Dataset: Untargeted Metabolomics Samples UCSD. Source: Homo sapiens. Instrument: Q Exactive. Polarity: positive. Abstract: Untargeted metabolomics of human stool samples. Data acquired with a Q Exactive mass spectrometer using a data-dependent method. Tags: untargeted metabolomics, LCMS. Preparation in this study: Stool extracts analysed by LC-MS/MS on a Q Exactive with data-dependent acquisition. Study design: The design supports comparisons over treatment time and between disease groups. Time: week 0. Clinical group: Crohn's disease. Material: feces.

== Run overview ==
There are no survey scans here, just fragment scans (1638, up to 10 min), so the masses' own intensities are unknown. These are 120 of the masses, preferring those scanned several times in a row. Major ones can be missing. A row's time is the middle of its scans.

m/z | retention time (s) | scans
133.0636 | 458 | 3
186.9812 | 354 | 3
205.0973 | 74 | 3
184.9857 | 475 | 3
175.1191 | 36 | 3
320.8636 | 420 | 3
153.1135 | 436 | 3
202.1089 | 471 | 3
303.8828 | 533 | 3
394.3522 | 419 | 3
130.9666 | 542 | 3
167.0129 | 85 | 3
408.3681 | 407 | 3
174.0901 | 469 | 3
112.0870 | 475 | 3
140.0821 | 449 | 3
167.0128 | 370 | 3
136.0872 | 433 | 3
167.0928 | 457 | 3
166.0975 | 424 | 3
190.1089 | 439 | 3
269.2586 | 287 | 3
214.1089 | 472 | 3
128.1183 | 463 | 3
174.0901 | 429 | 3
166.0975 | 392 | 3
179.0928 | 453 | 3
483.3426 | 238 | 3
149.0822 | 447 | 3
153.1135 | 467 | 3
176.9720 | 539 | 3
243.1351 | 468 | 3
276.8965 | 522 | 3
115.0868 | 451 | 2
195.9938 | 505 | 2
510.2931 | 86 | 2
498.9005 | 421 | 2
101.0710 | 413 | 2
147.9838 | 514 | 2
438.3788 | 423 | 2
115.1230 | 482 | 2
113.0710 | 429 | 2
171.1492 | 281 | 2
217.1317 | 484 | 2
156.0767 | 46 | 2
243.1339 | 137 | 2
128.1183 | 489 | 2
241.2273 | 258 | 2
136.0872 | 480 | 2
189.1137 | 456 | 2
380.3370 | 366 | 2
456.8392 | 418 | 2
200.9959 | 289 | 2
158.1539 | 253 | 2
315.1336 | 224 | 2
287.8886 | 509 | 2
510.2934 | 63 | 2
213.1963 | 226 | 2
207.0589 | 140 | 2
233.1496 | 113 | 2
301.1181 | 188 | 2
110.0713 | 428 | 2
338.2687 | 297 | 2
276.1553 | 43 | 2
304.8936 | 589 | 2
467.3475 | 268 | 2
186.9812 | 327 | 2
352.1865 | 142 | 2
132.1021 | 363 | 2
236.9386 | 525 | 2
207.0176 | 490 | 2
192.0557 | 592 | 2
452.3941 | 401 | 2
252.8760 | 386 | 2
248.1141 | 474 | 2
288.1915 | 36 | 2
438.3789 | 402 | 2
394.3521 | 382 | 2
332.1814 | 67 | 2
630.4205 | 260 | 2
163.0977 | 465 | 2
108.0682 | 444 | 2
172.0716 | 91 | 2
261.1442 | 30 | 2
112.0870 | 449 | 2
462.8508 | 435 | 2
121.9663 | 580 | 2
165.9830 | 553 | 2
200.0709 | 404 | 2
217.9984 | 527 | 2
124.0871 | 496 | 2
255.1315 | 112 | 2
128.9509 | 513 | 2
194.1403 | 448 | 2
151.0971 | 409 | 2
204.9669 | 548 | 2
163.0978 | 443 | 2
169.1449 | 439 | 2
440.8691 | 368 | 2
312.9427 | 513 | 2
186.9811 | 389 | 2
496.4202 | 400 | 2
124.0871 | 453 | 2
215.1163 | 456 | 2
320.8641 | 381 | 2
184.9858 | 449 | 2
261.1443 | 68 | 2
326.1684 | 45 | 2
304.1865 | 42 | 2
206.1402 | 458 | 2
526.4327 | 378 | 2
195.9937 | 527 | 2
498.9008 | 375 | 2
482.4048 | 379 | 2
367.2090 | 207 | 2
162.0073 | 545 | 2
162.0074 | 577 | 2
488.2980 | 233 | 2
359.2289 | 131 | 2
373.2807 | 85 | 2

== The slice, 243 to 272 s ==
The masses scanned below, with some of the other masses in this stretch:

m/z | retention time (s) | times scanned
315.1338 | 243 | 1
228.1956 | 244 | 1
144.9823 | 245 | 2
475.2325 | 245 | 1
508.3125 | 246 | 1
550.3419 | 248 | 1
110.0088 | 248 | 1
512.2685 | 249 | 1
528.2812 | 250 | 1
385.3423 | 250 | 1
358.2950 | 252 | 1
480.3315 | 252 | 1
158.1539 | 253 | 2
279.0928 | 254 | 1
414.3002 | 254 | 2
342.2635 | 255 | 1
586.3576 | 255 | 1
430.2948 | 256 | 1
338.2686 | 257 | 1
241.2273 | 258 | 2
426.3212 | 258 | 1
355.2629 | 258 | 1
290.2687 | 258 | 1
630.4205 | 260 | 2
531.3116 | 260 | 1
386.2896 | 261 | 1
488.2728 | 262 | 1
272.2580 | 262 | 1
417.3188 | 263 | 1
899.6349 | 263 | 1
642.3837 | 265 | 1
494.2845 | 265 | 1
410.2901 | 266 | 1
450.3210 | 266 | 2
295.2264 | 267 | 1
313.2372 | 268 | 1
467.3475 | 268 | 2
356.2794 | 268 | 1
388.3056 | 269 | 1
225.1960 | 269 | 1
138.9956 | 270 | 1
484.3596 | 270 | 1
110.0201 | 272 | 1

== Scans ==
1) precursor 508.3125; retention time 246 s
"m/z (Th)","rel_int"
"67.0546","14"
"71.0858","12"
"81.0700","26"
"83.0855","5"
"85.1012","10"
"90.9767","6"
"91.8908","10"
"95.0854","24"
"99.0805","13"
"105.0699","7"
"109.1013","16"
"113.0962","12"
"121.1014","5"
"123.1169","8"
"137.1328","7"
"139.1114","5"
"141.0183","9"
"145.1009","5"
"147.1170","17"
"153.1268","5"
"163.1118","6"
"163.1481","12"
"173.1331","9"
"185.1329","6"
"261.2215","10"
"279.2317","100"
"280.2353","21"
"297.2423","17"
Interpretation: Ion C24H46NO10+, likely [M+NH4]+ of C24H42O10; structure open. This scan alone may not settle the call.
Peaks: 297.2423 C18H33O3+ | 279.2317 C18H31O2+ | 261.2215 C18H29O+ | 185.1329 C14H17+ | 173.1331 C13H17+ | 163.1481 C12H19+ | 163.1118 C11H15O+ | 153.1268 C10H17O+ | 147.1170 C11H15+ | 145.1009 C11H13+ | 141.0183 C6H5O4+ | 139.1114 C9H15O+ | 137.1328 C10H17+ | 123.1169 C9H15+ | 121.1014 C9H13+ | 113.0962 C7H13O+ | 109.1013 C8H13+ | 105.0699 C8H9+ | 99.0805 C6H11O+ | 95.0854 C7H11+ | 85.1012 C6H13+ | 83.0855 C6H11+ | 81.0700 C6H9+ | 71.0858 C5H11+ | 67.0546 C5H7+
Structure candidates for C24H42O10 [M+NH4]+, most likely first: 12-Hydroxy-13-O-glucuronoside-octadec-9Z-enoate, CCCCCC(O)C(CC=CCCCCCCCC(=O)O)OC1OC(C(=O)O)C(O)C(O)C1O, p=8% | 12-O-Glucuronoside-13-hydroxyoctadec-9Z-enoate, CCCCCC(OC1OC(C(=O)O)C(O)C(O)C1O)C(O)CC=CCCCCCCCC(=O)O, p=8% | 9-Hydroxy-10-O-glucuronoside-12Z-octadecenoate, CCCCCC=CCC(OC1OC(C(=O)O)C(O)C(O)C1O)C(O)CCCCCCCC(=O)O, p=4% | 10-Hydroxy-octadec-12Z-enoate-9-glucuronide, CCCCCC=CCC(O)C(CCCCCCCC(=O)O)OC1OC(C(=O)O)C(O)C(O)C1O, p=3% | not listed, p=77%

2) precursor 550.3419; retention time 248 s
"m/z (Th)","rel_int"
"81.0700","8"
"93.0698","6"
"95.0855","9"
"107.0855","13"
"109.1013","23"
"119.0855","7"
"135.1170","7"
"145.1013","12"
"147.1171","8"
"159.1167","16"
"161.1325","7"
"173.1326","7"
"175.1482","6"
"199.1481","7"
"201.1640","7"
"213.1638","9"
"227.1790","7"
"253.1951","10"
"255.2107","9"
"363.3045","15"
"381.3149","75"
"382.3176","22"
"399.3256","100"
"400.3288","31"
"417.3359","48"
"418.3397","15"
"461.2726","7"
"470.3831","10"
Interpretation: Ion C27H52NO8S+, likely [M+NH4]+ of C27H48O8S; structure open.

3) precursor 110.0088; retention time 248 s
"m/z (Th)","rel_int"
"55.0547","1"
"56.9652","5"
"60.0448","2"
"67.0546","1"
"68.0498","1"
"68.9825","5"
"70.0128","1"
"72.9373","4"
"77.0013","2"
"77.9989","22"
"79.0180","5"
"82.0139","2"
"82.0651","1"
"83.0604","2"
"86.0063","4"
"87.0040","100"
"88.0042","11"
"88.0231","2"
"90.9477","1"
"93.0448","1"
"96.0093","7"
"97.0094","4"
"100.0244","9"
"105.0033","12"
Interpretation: Likely magnesium adduct ion: MgC3H4NO2+.

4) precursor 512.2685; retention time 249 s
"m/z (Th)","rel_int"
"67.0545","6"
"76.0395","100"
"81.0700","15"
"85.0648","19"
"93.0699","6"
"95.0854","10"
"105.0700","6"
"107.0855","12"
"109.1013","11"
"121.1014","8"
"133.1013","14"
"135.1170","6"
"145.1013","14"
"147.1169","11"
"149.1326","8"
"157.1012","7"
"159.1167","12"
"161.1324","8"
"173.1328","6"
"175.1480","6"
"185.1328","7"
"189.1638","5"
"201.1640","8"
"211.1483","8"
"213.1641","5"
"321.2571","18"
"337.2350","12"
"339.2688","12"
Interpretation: Ion C26H42NO7S+, likely [M+H]+ of C26H41NO7S; structure open. Class: Steroids and steroid derivatives.
Peaks: 339.2688 C24H35O+ | 321.2571 C24H33+ | 213.1641 C16H21+ | 211.1483 C16H19+ | 201.1640 C15H21+ | 189.1638 C14H21+ | 185.1328 C14H17+ | 175.1480 C13H19+ | 173.1328 C13H17+ | 161.1324 C12H17+ | 159.1167 C12H15+ | 157.1012 C12H13+ | 149.1326 C11H17+ | 147.1169 C11H15+ | 145.1013 C11H13+ | 135.1170 C10H15+ | 133.1013 C10H13+ | 121.1014 C9H13+ | 109.1013 C8H13+ | 107.0855 C8H11+ | 105.0700 C8H9+ | 95.0854 C7H11+ | 93.0699 C7H9+ | 85.0648 C5H9O+ | 81.0700 C6H9+ | 76.0395 C2H6NO2+ | 67.0545 C5H7+
Structure candidates, most likely first: CC(CCC(=O)NCC(=O)O)C1CCC2C3CC=C4CC(OS(=O)(=O)O)CCC4(C)C3CCC12C as [M+H]+, p=27% | CC(CCC(=O)NCC(=O)O)C1CCC2C3C(O)CC4CC(OS(=O)(=O)O)CCC4(C)C3CCC12C as [M+H-H2O]+, p=5% | not listed, p=68%

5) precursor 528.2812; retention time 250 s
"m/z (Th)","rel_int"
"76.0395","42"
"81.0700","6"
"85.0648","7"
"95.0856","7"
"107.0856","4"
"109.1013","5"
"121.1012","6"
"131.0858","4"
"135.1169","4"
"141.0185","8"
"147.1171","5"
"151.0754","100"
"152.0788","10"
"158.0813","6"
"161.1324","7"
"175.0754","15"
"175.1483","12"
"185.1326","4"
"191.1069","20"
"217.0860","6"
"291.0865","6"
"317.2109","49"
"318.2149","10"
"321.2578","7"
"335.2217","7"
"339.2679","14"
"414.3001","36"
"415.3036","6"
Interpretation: Fragments with one fitting formula: 161.1324 C12H17+, 158.0813 C7H12NO3+, 151.0754 C9H11O2+, 141.0185 C6H5O4+, 121.1012 C9H13+, 109.1013 C8H13+, 95.0856 C7H11+, 85.0648 C5H9O+, 81.0700 C6H9+, 76.0395 C2H6NO2+.

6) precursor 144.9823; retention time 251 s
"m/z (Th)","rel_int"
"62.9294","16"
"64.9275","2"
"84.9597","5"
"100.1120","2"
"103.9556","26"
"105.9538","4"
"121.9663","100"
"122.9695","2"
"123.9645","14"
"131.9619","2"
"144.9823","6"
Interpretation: Likely inorganic or metal-containing ion.

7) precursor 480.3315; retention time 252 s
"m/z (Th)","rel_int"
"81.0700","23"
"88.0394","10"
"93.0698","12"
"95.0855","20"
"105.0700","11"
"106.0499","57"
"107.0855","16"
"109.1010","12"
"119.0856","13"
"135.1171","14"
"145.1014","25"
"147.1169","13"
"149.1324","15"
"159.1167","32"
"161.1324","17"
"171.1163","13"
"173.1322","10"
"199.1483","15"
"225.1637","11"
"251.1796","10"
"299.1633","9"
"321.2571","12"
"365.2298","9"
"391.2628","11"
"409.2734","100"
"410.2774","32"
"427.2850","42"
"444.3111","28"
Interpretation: Tentatively Ser-CDCA, CC(CCC(=O)NC(CO)C(=O)O)C1CCC2C3C(O)CC4CC(O)CCC4(C)C3CCC12C or a related isomer (C27H45NO6, [M+H]+). Class: Steroids and steroid derivatives.
Peaks: 444.3111 C27H42NO4+ (2 H2O lost) | 427.2850 C27H39O4+ (2 H2O + NH3 lost) | 409.2734 C27H37O3+ | 391.2628 C27H35O2+ | 321.2571 C24H33+ | 251.1796 C19H23+ | 225.1637 C17H21+ | 199.1483 C15H19+ | 173.1322 C13H17+ | 171.1163 C13H15+ | 161.1324 C12H17+ | 159.1167 C12H15+ | 149.1324 C11H17+ | 147.1169 C11H15+ | 145.1014 C11H13+ | 135.1171 C10H15+ | 119.0856 C9H11+ | 109.1010 C8H13+ | 107.0855 C8H11+ | 106.0499 C3H8NO3+ | 105.0700 C8H9+ | 95.0855 C7H11+ | 93.0698 C7H9+ | 88.0394 C3H6NO2+ | 81.0700 C6H9+

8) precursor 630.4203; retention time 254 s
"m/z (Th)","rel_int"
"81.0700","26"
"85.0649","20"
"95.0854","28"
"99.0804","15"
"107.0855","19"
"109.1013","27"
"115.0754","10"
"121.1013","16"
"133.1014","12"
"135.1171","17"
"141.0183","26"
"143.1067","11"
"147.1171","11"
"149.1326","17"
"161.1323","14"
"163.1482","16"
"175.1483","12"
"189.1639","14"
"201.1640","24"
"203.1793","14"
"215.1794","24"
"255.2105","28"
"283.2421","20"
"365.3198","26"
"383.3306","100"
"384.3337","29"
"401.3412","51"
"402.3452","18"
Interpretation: Ion C33H60NO10+, likely [M+NH4]+ of C33H56O10; structure open. Class: Steroids and steroid derivatives.
Peaks: 401.3412 C27H45O2+ | 283.2421 C21H31+ | 255.2105 C19H27+ | 215.1794 C16H23+ | 203.1793 C15H23+ | 201.1640 C15H21+ | 189.1639 C14H21+ | 175.1483 C13H19+ | 163.1482 C12H19+ | 161.1323 C12H17+ | 149.1326 C11H17+ | 147.1171 C11H15+ | 143.1067 C8H15O2+ | 141.0183 C6H5O4+ | 135.1171 C10H15+ | 133.1014 C10H13+ | 121.1013 C9H13+ | 115.0754 C6H11O2+ | 109.1013 C8H13+ | 107.0855 C8H11+ | 99.0804 C6H11O+ | 95.0854 C7H11+ | 85.0649 C5H9O+ | 81.0700 C6H9+

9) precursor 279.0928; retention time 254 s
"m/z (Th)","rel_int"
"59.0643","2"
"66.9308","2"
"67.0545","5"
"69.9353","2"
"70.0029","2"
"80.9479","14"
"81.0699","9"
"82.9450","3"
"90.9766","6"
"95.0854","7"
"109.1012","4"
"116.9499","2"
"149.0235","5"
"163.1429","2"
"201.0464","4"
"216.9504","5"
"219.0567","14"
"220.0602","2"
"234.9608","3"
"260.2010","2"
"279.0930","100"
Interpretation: Tentative composition C18H16OP+. This scan alone may not settle the call.

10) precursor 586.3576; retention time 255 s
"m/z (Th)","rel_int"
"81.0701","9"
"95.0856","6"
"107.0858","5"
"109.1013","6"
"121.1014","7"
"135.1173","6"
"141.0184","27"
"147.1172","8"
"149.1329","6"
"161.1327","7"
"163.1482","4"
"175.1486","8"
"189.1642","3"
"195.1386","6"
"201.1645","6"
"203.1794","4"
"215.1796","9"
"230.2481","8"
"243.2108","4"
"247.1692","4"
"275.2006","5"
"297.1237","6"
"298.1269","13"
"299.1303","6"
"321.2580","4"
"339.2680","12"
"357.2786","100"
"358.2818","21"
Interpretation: Tentatively chenodeoxycholoyl-24-O-(beta-glucuronate), CC(CCC(=O)OC1OC(C(=O)O)C(O)C(O)C1O)C1CCC2C3C(O)CC4CC(O)CCC4(C)C3CCC12C or a related isomer (C30H48O10, [M+NH4]+). Class: Steroids and steroid derivatives.
Peaks: 357.2786 C24H37O2+ | 275.2006 C18H27O2+ | 230.2481 C14H32NO+ | 215.1796 C16H23+ | 201.1645 C15H21+ | 195.1386 C12H19O2+ | 175.1486 C13H19+ | 163.1482 C12H19+ | 161.1327 C12H17+ | 149.1329 C11H17+ | 147.1172 C11H15+ | 141.0184 C6H5O4+ | 135.1173 C10H15+ | 121.1014 C9H13+ | 109.1013 C8H13+ | 107.0858 C8H11+ | 95.0856 C7H11+ | 81.0701 C6H9+
Structure candidates for C30H48O10 [M+NH4]+, most likely first: chenodeoxycholoyl-24-O-(beta-glucuronate), CC(CCC(=O)OC1OC(C(=O)O)C(O)C(O)C1O)C1CCC2C3C(O)CC4CC(O)CCC4(C)C3CCC12C, p=23% | hyodeoxycholate 6-O-(beta-glucuronate), CC(CCC(=O)O)C1CCC2C3CC(OC4OC(C(=O)O)C(O)C(O)C4O)C4CC(O)CCC4(C)C3CCC12C, p=9% | CC(CCC(=O)O)C1CCC2C3C(O)CC4CC(OC5OC(C(=O)O)C(O)C(O)C5O)CCC4(C)C3CCC12C, p=7% | deoxycholic acid 3-glucuronide, CC(CCC(=O)O)C1CCC2C3CCC4CC(OC5OC(C(=O)O)C(O)C(O)C5O)CCC4(C)C3CC(O)C12C, p=5% | deoxycholoyl-24-O-(beta-glucuronate), CC(CCC(=O)OC1OC(C(=O)O)C(O)C(O)C1O)C1CCC2C3CCC4CC(O)CCC4(C)C3CC(O)C12C, p=4% | not listed, p=52%

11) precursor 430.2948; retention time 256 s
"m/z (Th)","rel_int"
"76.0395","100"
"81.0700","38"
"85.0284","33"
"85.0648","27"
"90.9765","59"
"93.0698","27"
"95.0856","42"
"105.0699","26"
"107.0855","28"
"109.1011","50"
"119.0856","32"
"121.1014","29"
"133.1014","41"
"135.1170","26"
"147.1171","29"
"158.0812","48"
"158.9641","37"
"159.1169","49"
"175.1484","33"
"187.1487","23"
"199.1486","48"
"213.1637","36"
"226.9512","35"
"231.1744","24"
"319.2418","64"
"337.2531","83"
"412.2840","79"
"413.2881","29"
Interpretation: Tentatively glycocholic acid, CC(CCC(=O)NCC(=O)O)C1CCC2C3C(O)CC4CC(O)CCC4(C)C3CC(O)C12C or a related isomer (C26H43NO6, [M+H-2H2O]+). Class: Steroids and steroid derivatives.
Peaks: 412.2840 C26H38NO3+ (H2O lost) | 337.2531 C24H33O+ (C2H7NO3 lost) | 319.2418 C24H31+ | 231.1744 C16H23O+ | 213.1637 C16H21+ | 199.1486 C15H19+ | 187.1487 C14H19+ | 175.1484 C13H19+ | 159.1169 C12H15+ | 158.0812 C7H12NO3+ | 147.1171 C11H15+ | 135.1170 C10H15+ | 133.1014 C10H13+ | 121.1014 C9H13+ | 119.0856 C9H11+ | 109.1011 C8H13+ | 107.0855 C8H11+ | 105.0699 C8H9+ | 95.0856 C7H11+ | 93.0698 C7H9+ | 85.0648 C5H9O+ | 85.0284 C4H5O2+ | 81.0700 C6H9+ | 76.0395 C2H6NO2+

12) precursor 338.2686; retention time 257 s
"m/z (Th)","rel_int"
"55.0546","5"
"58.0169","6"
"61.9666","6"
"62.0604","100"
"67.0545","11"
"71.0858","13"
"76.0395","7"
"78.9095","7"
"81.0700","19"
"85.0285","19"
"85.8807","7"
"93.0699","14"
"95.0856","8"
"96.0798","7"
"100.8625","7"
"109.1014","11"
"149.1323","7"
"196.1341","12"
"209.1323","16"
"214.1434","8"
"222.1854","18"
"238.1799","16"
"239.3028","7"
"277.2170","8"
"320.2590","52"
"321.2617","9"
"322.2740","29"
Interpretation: Likely the lipid NAE 18:3;O (C20H35NO3, [M+H]+).
Peaks: 320.2590 C20H34NO2+ (H2O lost) | 277.2170 C18H29O2+ (C2H7NO lost) | 238.1799 C14H24NO2+ | 222.1854 C14H24NO+ | 214.1434 C11H20NO3+ | 196.1341 C11H18NO2+ | 149.1323 C11H17+ | 109.1014 C8H13+ | 95.0856 C7H11+ | 93.0699 C7H9+ | 85.0285 C4H5O2+ | 81.0700 C6H9+ | 76.0395 C2H6NO2+ | 71.0858 C5H11+ | 67.0545 C5H7+ | 62.0604 C2H8NO+ | 55.0546 C4H7+

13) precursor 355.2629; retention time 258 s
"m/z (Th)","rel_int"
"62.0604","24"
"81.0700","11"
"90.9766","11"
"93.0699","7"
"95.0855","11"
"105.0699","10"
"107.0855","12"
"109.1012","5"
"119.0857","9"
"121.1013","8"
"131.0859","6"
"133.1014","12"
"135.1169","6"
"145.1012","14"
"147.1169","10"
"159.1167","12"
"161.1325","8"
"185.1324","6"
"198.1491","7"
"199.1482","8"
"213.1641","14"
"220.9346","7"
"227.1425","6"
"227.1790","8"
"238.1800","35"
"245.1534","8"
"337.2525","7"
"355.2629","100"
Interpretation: Ion formula C24H35O2+; adduct and structure open.
Peaks: 355.2629 C24H35O2+ precursor | 337.2525 C24H33O+ (H2O lost) | 245.1534 C16H21O2+ | 227.1790 C17H23+ | 227.1425 C16H19O+ | 213.1641 C16H21+ | 199.1482 C15H19+ | 185.1324 C14H17+ | 161.1325 C12H17+ | 159.1167 C12H15+ | 147.1169 C11H15+ | 145.1012 C11H13+ | 135.1169 C10H15+ | 133.1014 C10H13+ | 131.0859 C10H11+ | 121.1013 C9H13+ | 119.0857 C9H11+ | 109.1012 C8H13+ | 107.0855 C8H11+ | 105.0699 C8H9+ | 95.0855 C7H11+ | 93.0699 C7H9+ | 81.0700 C6H9+

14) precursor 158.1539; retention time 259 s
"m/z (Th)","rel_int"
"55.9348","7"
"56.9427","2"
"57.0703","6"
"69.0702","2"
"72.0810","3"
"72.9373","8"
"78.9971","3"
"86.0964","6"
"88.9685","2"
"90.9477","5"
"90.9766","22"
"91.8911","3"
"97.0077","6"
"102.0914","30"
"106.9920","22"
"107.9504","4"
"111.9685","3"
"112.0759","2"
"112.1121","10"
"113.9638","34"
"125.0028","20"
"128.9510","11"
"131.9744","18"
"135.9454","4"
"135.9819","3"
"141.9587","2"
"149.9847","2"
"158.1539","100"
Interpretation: Ion formula C9H20NO+; adduct and structure open.

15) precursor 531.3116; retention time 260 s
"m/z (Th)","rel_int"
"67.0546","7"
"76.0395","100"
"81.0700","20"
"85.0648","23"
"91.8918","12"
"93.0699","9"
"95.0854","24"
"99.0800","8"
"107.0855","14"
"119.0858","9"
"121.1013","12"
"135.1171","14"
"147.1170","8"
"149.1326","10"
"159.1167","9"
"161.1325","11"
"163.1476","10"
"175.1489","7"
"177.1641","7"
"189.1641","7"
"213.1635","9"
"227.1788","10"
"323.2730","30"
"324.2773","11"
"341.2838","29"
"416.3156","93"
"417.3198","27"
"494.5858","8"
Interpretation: Fragments with one fitting formula: 161.1325 C12H17+, 159.1167 C12H15+, 149.1326 C11H17+, 147.1170 C11H15+, 135.1171 C10H15+, 121.1013 C9H13+, 119.0858 C9H11+, 107.0855 C8H11+, 99.0800 C6H11O+, 95.0854 C7H11+, 93.0699 C7H9+, 85.0648 C5H9O+, 81.0700 C6H9+, 76.0395 C2H6NO2+, 67.0546 C5H7+.

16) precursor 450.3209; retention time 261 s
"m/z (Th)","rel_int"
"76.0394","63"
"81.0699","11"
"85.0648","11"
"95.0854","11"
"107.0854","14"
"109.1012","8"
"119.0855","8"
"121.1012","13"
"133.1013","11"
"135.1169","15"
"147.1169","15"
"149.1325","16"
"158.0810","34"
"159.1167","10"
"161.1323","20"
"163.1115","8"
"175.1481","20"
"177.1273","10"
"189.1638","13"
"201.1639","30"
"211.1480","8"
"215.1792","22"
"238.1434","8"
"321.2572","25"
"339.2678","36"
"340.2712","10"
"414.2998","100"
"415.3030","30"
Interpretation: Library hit: Glycoursodeoxycholic acid; C26H43NO5; [M+H]+; CC(CCC(=O)NCC(=O)O)C1CCC2C3C(O)CC4CC(O)CCC4(C)C3CCC12C.
Peaks: 414.2998 C26H40NO3+ (2 H2O lost) | 339.2678 C24H35O+ | 321.2572 C24H33+ | 238.1434 C13H20NO3+ | 215.1792 C16H23+ | 211.1480 C16H19+ | 201.1639 C15H21+ | 189.1638 C14H21+ | 177.1273 C12H17O+ | 175.1481 C13H19+ | 163.1115 C11H15O+ | 161.1323 C12H17+ | 159.1167 C12H15+ | 158.0810 C7H12NO3+ (piece *C(C)CCC(=O)NCC(=O)O) | 149.1325 C11H17+ | 147.1169 C11H15+ | 135.1169 C10H15+ | 133.1013 C10H13+ | 121.1012 C9H13+ | 119.0855 C9H11+ | 109.1012 C8H13+ | 107.0854 C8H11+ | 95.0854 C7H11+ | 85.0648 C5H9O+ | 81.0699 C6H9+ | 76.0394 C2H6NO2+

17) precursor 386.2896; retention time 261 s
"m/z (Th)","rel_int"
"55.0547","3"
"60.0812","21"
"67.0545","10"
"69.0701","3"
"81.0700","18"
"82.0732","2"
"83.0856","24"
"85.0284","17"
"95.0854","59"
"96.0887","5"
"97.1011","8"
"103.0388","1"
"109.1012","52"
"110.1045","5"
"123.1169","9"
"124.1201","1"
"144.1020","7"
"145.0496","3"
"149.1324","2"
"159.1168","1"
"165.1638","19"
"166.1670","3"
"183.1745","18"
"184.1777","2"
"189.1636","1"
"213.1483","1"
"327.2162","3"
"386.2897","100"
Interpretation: Ion C21H40NO5+, likely [M+H]+ of C21H39NO5; structure open.
Peaks: 386.2897 C21H40NO5+ precursor | 327.2162 C18H31O5+ (C3H9N lost) | 183.1745 C12H23O+ | 165.1638 C12H21+ | 145.0496 C6H9O4+ | 144.1020 C7H14NO2+ | 123.1169 C9H15+ | 109.1012 C8H13+ | 97.1011 C7H13+ | 95.0854 C7H11+ | 85.0284 C4H5O2+ | 83.0856 C6H11+ | 81.0700 C6H9+ | 69.0701 C5H9+ | 67.0545 C5H7+ | 60.0812 C3H10N+ | 55.0547 C4H7+

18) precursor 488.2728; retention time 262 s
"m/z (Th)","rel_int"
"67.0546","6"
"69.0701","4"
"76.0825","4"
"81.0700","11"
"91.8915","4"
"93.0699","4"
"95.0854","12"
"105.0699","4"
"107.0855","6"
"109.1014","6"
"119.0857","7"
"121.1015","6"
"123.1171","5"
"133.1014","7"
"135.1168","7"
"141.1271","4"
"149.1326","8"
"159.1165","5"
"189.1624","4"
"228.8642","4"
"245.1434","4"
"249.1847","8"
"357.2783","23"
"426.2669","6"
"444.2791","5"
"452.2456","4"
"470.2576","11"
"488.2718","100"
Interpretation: Fragments with one fitting formula: 159.1165 C12H15+, 149.1326 C11H17+, 141.1271 C9H17O+, 135.1168 C10H15+, 133.1014 C10H13+, 123.1171 C9H15+, 121.1015 C9H13+, 119.0857 C9H11+, 109.1014 C8H13+, 107.0855 C8H11+, 105.0699 C8H9+, 95.0854 C7H11+, 93.0699 C7H9+, 81.0700 C6H9+, 69.0701 C5H9+, 67.0546 C5H7+. Formula candidates: C30H38N3OS+, score 0.35; C24H39N3NaO6+, score 0.14.

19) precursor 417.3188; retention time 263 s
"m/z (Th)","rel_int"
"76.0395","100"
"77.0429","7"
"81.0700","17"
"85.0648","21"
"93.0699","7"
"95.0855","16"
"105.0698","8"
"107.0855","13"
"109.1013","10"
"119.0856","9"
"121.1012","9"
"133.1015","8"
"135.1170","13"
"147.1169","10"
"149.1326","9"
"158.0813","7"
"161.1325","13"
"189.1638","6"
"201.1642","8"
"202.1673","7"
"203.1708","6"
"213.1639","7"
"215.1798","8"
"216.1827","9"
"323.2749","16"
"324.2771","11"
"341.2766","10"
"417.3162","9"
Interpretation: [M+H-H2O]+ of C26H43NO4; best candidate, uncertain: Glycolithocholic acid, CC(CCC(=O)NCC(=O)O)C1CCC2C3CCC4CC(O)CCC4(C)C3CCC12C. What was isolated is the M+1 isotope of that ion.

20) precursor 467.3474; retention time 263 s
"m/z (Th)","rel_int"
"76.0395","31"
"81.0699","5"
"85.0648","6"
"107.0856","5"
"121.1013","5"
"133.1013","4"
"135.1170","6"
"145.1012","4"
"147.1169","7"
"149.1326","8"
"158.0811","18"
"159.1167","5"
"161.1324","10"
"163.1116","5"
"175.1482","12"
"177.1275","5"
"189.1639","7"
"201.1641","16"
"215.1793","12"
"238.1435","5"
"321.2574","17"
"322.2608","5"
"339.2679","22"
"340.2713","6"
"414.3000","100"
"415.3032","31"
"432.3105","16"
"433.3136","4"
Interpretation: Elutes with scan 16, and together they fit one molecule, C26H43NO5, as [M+H]+ there and [M+NH4]+ here. [M+NH4]+ of C26H43NO5; probably Glycoursodeoxycholic acid, CC(CCC(=O)NCC(=O)O)C1CCC2C3C(O)CC4CC(O)CCC4(C)C3CCC12C or a near isomer.
Peaks: 432.3105 C26H42NO4+ (H2O + NH3 lost) | 414.3000 C26H40NO3+ (2 H2O + NH3 lost) | 339.2679 C24H35O+ | 321.2574 C24H33+ | 238.1435 C13H20NO3+ | 215.1793 C16H23+ | 201.1641 C15H21+ | 189.1639 C14H21+ | 177.1275 C12H17O+ | 175.1482 C13H19+ | 163.1116 C11H15O+ | 161.1324 C12H17+ | 159.1167 C12H15+ | 158.0811 C7H12NO3+ | 149.1326 C11H17+ | 147.1169 C11H15+ | 135.1170 C10H15+ | 121.1013 C9H13+ | 107.0856 C8H11+ | 85.0648 C5H9O+ | 81.0699 C6H9+ | 76.0395 C2H6NO2+

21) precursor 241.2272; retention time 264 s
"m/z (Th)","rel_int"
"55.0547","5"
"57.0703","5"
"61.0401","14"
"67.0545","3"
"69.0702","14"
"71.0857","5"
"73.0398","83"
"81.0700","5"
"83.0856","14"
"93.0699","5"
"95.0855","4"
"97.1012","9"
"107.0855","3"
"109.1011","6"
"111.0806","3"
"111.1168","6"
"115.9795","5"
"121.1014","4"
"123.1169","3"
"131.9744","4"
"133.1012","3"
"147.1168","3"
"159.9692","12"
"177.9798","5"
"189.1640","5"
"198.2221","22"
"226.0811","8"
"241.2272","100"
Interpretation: Ion C14H29N2O+, likely [M+H]+ of C14H28N2O; structure open.
Peaks: 241.2272 C14H29N2O+ precursor | 198.2221 C13H28N+ (HNCO lost) | 121.1014 C9H13+ | 111.1168 C8H15+ | 109.1011 C8H13+ | 97.1012 C7H13+ | 95.0855 C7H11+ | 93.0699 C7H9+ | 83.0856 C6H11+ | 81.0700 C6H9+ | 73.0398 C2H5N2O+ | 71.0857 C5H11+ | 69.0702 C5H9+ | 67.0545 C5H7+ | 57.0703 C4H9+ | 55.0547 C4H7+
Structure candidates for C14H28N2O [M+H]+, most likely first: 5,5-dipentyl-1,3-diazinan-2-one, CCCCCC1(CCCCC)CNC(=O)NC1, p=8% | 4-undecylimidazolidin-2-one, CCCCCCCCCCCC1CNC(=O)N1, p=8% | not listed, p=84%

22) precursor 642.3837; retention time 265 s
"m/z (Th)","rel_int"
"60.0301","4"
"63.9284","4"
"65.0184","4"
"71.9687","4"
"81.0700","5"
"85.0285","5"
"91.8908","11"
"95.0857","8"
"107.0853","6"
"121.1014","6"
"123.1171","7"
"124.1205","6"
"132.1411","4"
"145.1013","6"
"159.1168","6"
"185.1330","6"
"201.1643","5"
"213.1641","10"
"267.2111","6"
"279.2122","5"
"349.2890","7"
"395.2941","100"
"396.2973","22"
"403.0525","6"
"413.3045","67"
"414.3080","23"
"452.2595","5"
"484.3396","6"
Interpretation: Fragments with one fitting formula: 159.1168 C12H15+, 145.1013 C11H13+, 123.1171 C9H15+, 121.1014 C9H13+, 107.0853 C8H11+, 95.0857 C7H11+, 81.0700 C6H9+.

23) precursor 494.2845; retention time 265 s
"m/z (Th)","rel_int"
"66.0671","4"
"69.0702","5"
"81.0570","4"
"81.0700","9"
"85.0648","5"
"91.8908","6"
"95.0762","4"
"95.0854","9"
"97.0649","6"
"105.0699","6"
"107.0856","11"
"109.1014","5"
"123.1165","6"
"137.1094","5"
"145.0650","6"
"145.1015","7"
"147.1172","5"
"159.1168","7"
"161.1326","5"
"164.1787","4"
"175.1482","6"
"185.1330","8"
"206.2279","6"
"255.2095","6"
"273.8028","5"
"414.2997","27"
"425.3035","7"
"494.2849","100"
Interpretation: Elutes with scan 16, and the two masses fit one molecule, C26H43NO5, as [M+H]+ there and [M+2Na-H]+ here. From this scan alone: Fragments with one fitting formula: 161.1326 C12H17+, 159.1168 C12H15+, 147.1172 C11H15+, 145.1015 C11H13+, 123.1165 C9H15+, 109.1014 C8H13+, 107.0856 C8H11+, 105.0699 C8H9+, 97.0649 C6H9O+, 95.0854 C7H11+, 85.0648 C5H9O+, 81.0700 C6H9+, 69.0702 C5H9+.

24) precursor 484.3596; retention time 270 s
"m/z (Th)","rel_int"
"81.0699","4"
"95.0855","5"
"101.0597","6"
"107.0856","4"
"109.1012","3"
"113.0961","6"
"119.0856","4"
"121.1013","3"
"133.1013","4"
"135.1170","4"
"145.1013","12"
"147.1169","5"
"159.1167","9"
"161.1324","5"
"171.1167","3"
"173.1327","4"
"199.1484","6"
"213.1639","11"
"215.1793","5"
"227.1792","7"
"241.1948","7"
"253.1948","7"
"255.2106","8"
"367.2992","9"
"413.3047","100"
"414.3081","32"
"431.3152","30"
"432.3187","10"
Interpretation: Fragments with one fitting formula: 159.1167 C12H15+, 145.1013 C11H13+, 113.0961 C7H13O+, 101.0597 C5H9O2+, 95.0855 C7H11+.

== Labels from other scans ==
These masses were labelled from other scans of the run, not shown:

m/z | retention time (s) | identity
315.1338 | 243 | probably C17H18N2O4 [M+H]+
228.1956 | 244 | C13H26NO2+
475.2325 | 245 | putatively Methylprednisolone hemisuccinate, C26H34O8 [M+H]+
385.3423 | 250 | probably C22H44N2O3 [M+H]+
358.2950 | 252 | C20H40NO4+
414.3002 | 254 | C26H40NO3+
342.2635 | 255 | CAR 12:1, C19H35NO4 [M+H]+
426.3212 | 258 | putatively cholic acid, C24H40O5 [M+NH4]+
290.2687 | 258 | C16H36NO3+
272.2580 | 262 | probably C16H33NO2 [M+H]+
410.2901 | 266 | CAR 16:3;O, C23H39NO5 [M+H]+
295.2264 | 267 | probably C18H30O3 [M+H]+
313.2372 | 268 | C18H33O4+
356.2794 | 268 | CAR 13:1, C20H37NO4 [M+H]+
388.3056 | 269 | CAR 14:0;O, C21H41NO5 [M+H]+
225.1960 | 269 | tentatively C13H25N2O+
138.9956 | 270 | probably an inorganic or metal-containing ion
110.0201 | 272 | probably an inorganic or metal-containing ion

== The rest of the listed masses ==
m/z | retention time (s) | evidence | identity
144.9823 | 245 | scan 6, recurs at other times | probably an inorganic or metal-containing ion (perhaps background, or a peak's tail)
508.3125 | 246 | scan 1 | probably C24H42O10 [M+NH4]+
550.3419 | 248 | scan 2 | probably C27H48O8S [M+NH4]+
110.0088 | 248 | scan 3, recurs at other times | probably a magnesium adduct ion (perhaps background, or a peak's tail)
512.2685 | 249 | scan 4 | probably C26H41NO7S [M+H]+
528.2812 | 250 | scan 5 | unlabelled
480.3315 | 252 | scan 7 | tentatively Ser-CDCA or an isomer, C27H45NO6 [M+H]+
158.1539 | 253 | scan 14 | probably C9H20NO+
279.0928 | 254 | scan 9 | tentatively C18H16OP+
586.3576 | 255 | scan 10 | tentatively chenodeoxycholoyl-24-O-(beta-glucuronate) or an isomer, C30H48O10 [M+NH4]+
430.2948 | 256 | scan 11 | tentatively glycocholic acid or an isomer, C26H43NO6 [M+H-2H2O]+
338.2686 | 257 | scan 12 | likely NAE 18:3;O, C20H35NO3 [M+H]+
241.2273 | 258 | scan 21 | probably C14H28N2O [M+H]+
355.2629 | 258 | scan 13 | C24H35O2+
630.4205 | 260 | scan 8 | probably C33H56O10 [M+NH4]+
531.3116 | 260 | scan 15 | unlabelled
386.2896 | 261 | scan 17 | probably C21H39NO5 [M+H]+
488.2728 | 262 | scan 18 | unlabelled
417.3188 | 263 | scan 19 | perhaps an isotope peak of C26H42NO3+
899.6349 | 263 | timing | probably [2M+H]+ of the molecule that gives 450.3210 (putatively Glycoursodeoxycholic acid)
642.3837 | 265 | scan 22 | unlabelled
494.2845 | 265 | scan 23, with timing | probably [M+2Na-H]+ of the molecule that gives 450.3210 (putatively Glycoursodeoxycholic acid)
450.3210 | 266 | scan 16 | putatively Glycoursodeoxycholic acid, C26H43NO5 [M+H]+
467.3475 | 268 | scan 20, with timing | probably [M+NH4]+ of the molecule that gives 450.3210 (putatively Glycoursodeoxycholic acid)
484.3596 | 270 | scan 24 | unlabelled

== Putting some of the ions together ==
- At 266 s, 4 masses probably come from one molecule, putatively Glycoursodeoxycholic acid (C26H43NO5): 450.3210 [M+H]+, 467.3475 [M+NH4]+, 494.2845 [M+2Na-H]+ and 899.6349 [2M+H]+.